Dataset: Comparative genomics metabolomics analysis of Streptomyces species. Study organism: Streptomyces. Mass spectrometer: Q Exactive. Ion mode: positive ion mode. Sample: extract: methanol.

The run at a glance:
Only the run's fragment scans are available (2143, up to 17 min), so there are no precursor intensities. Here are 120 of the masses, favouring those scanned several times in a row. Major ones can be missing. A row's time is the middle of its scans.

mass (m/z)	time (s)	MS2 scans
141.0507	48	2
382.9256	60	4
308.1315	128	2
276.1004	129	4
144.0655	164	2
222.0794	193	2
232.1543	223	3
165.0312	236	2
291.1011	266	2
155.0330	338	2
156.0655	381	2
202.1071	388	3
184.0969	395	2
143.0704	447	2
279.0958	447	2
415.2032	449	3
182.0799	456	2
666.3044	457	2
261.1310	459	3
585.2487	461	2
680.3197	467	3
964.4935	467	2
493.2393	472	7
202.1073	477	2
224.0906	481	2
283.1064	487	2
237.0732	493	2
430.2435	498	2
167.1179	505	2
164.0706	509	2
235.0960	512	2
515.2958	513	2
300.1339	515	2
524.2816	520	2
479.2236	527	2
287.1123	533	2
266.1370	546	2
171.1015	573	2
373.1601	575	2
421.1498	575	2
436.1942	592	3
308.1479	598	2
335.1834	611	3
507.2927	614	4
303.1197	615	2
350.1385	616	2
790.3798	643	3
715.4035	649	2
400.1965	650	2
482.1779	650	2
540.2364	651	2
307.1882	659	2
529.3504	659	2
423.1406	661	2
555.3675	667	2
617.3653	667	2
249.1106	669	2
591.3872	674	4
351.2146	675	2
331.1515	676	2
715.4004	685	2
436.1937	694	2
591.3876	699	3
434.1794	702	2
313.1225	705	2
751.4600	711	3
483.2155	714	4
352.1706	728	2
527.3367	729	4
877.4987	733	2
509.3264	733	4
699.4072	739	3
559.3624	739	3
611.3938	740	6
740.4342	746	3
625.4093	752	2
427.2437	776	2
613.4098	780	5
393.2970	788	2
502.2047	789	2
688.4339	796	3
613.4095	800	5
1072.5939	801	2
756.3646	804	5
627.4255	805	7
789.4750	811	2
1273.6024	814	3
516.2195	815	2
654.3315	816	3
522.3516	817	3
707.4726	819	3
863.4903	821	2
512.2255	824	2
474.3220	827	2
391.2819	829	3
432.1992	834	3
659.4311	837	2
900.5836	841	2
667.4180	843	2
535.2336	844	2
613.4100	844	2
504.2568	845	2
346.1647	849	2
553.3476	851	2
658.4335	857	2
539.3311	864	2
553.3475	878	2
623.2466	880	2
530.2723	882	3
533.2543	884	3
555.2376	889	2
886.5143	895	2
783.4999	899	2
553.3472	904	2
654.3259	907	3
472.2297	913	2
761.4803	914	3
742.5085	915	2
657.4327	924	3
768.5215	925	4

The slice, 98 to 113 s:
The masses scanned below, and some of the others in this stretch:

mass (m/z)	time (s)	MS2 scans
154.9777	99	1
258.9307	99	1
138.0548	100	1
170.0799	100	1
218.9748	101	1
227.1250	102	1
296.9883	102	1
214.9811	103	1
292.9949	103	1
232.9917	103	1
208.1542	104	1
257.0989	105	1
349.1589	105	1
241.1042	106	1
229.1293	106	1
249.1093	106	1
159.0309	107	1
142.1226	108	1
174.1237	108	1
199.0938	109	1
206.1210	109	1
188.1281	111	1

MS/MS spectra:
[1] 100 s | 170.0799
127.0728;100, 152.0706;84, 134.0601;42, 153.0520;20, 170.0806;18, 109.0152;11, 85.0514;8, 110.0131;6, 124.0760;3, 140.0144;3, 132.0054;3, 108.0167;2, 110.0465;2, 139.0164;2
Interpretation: Neutral losses: H2O to 152.0706, 2 H2O to 134.0601. Fragments with one fitting formula: 152.0706 C8H10NO2+. No formula scored well. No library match.

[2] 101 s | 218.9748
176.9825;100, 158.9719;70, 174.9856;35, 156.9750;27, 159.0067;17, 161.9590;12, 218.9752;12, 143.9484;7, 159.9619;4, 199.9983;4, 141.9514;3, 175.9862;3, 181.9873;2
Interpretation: Reads as inorganic or metal-containing ion.

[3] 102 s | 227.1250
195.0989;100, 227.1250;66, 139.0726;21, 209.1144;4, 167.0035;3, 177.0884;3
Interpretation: Neutral losses: CH4O to 195.0989. No formula scored well. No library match.

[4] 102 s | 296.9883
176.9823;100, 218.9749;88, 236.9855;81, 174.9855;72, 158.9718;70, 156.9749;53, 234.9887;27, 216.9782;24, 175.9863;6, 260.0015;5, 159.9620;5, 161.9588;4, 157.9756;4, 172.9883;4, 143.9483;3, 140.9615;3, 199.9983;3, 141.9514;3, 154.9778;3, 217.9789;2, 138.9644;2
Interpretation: Reads as inorganic or metal-containing ion.

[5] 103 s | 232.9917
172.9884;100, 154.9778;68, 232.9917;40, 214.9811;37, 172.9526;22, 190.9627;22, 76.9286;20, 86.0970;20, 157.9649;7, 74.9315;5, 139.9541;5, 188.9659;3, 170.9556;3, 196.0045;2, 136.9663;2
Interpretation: Reads as inorganic or metal-containing ion.

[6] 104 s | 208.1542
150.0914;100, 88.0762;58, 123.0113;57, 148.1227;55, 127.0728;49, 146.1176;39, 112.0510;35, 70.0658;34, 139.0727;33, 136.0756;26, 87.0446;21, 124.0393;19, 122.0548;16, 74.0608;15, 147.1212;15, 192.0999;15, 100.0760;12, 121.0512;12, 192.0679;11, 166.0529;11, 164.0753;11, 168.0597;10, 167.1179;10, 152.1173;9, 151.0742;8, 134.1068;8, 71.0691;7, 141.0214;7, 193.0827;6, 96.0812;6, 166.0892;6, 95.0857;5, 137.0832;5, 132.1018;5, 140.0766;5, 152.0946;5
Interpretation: Likely formula C9H21NO4 ([M+H]+, ion C9H22NO4+). Some main peaks are unassigned, so the spectrum may be mixed.

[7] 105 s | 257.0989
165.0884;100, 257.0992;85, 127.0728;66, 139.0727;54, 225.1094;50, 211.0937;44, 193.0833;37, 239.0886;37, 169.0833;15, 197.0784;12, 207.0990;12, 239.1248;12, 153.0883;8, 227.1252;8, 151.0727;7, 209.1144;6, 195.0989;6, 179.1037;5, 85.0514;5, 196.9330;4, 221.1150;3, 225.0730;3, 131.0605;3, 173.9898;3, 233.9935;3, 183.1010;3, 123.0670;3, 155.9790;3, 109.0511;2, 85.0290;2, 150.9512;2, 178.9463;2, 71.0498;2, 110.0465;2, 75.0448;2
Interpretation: Neutral losses: H2O to 239.0886, CH2O2 to 211.0937, C2H4O2 to 197.0784, CH2O2 + H2O to 193.0833. Formula candidates: C10H18NaO6+, score 0.14. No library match.

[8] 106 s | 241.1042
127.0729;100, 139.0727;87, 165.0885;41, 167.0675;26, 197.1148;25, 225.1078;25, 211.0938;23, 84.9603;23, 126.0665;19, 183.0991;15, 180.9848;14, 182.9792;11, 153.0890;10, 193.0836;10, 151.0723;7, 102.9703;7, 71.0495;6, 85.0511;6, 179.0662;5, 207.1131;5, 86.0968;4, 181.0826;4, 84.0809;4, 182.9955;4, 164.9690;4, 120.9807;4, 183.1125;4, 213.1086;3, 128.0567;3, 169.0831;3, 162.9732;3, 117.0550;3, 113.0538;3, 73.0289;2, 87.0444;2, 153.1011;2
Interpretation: Neutral losses: CH2O to 211.0938, CO2 to 197.1148. Fragments with one fitting formula: 126.0665 C5H8N3O+, 71.0495 C4H7O+. Formula candidates: C8H13N6O3+, score 0.19. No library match.

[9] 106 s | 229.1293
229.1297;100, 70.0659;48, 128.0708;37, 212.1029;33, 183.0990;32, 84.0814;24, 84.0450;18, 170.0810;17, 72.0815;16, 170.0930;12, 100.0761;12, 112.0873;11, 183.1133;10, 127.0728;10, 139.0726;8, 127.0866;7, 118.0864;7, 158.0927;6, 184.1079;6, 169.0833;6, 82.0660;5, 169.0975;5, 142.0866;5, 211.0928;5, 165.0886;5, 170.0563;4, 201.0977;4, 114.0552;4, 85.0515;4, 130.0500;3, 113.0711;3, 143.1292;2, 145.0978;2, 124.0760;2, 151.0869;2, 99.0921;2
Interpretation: Likely formula C9H16N4O3 ([M+H]+, ion C9H17N4O3+). Likely class: Carboxylic acids and derivatives.
Peak formulas, by exact mass: 70.0659 C4H8N+; 72.0815 C4H10N+; 82.0660 C5H8N+; 84.0450 C4H6NO+; 84.0814 C5H10N+; 99.0921 C5H11N2+; 100.0761 C5H10NO+; 112.0873 C5H10N3+; 113.0711 C5H9N2O+; 114.0552 C5H8NO2+; 118.0864 C5H12NO2+; 124.0760 C7H10NO+; 127.0866 C6H11N2O+; 128.0708 C6H10NO2+; 130.0500 C5H8NO3+; 142.0866 C7H12NO2+; 143.1292 C6H15N4+; 145.0978 C6H13N2O2+; 151.0869 C8H11N2O+; 158.0927 C6H12N3O2+; 169.0975 C8H13N2O2+; 170.0563 C6H8N3O3+; 170.0810 C8H12NO3+; 170.0930 C7H12N3O2+; 184.1079 C8H14N3O2+; 201.0977 C7H13N4O3+; 212.1029 C9H14N3O3+; 229.1297 C9H17N4O3+ precursor

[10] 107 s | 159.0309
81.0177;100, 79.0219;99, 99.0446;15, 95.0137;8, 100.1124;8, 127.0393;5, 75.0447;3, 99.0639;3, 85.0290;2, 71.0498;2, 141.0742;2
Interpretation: Fragments with one fitting formula: 99.0446 C5H7O2+. No formula scored well. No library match.

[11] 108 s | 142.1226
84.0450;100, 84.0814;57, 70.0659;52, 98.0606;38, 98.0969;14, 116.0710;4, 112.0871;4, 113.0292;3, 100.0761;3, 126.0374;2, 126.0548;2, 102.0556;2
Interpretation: The ion is C8H16NO+. May be an in-source fragment.
Peak formulas, by exact mass: 70.0659 C4H8N+; 84.0450 C4H6NO+; 84.0814 C5H10N+; 98.0606 C5H8NO+; 98.0969 C6H12N+

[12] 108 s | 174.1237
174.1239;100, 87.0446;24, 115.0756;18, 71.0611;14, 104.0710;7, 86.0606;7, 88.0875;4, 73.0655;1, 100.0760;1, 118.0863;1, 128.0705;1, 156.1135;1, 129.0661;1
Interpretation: Likely formula C7H15N3O2 ([M+H]+, ion C7H16N3O2+). Likely class: Carboxylic acids and derivatives.
Chance of each structure for C7H15N3O2 [M+H]+: CN=C(NC)NCCCC(=O)O (in silico) (16%); none of these (84%)
Peak formulas, by exact mass: 71.0611 C3H7N2+; 86.0606 C4H8NO+; 87.0446 C4H7O2+; 88.0875 C3H10N3+; 100.0760 C5H10NO+; 104.0710 C4H10NO2+; 115.0756 C6H11O2+; 174.1239 C7H16N3O2+ precursor

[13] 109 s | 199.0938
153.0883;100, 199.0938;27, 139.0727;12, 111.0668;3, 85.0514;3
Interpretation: Likely formula C6H10N6O2 ([M+H]+, ion C6H11N6O2+).
Chance of each structure for C6H10N6O2 [M+H]+: Nc1nc(N)nc(NCC(=O)CO)n1 (37%); 2-[(4,6-diamino-1,3,5-triazin-2-yl)amino]propanoic acid, CC(Nc1nc(N)nc(N)n1)C(=O)O (12%); Nc1nc(N)nc(N(C=O)CCO)n1 (11%); none of these (40%)

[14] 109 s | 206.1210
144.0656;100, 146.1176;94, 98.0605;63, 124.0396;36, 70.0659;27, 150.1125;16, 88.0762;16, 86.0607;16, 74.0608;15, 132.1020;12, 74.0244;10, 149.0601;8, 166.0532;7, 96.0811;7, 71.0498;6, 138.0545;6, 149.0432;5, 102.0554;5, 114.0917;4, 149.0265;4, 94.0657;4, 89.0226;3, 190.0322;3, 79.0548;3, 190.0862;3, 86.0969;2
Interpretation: Fragments with one fitting formula: 146.1176 C7H16NO2+, 132.1020 C6H14NO2+, 88.0762 C4H10NO+, 86.0607 C4H8NO+, 74.0608 C3H8NO+, 74.0244 C2H4NO2+, 71.0498 C4H7O+, 70.0659 C4H8N+. Possible markers: 70.0659 (proline immonium). No formula scored well. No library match.

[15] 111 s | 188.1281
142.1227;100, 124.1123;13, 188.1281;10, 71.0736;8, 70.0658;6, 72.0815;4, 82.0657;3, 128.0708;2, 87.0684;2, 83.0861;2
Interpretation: Likely formula C9H17NO3 ([M+H]+, ion C9H18NO3+). Likely class: Carboxylic acids and derivatives.
Chance of each structure for C9H17NO3 [M+H]+: CC(=O)C(C)NC(C(=O)O)C(C)C (in silico) (15%); CCC(=O)CNC(C(=O)O)C(C)C (in silico) (5%); none of these (80%)
Peak formulas, by exact mass: 70.0658 C4H8N+; 124.1123 C8H14N+; 142.1227 C8H16NO+; 188.1281 C9H18NO3+ precursor

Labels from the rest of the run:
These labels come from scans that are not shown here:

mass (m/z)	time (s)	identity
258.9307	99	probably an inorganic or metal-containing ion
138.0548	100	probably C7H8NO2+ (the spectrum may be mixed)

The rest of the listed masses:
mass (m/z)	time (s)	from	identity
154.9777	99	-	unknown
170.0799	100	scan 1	unknown
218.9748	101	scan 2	probably an inorganic or metal-containing ion
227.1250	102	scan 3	unknown
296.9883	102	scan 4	probably an inorganic or metal-containing ion
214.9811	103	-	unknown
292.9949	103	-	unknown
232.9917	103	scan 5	probably an inorganic or metal-containing ion
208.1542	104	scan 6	probably C9H21NO4 [M+H]+ (the spectrum may be mixed)
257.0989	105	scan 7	unknown
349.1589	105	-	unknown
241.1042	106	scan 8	unknown
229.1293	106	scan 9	probably C9H16N4O3 [M+H]+
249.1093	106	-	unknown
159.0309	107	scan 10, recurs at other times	unknown (perhaps background, or a peak's tail)
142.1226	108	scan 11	C8H16NO+
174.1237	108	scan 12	probably C7H15N3O2 [M+H]+
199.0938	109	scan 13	probably C6H10N6O2 [M+H]+
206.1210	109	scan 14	unknown
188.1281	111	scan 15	probably C9H17NO3 [M+H]+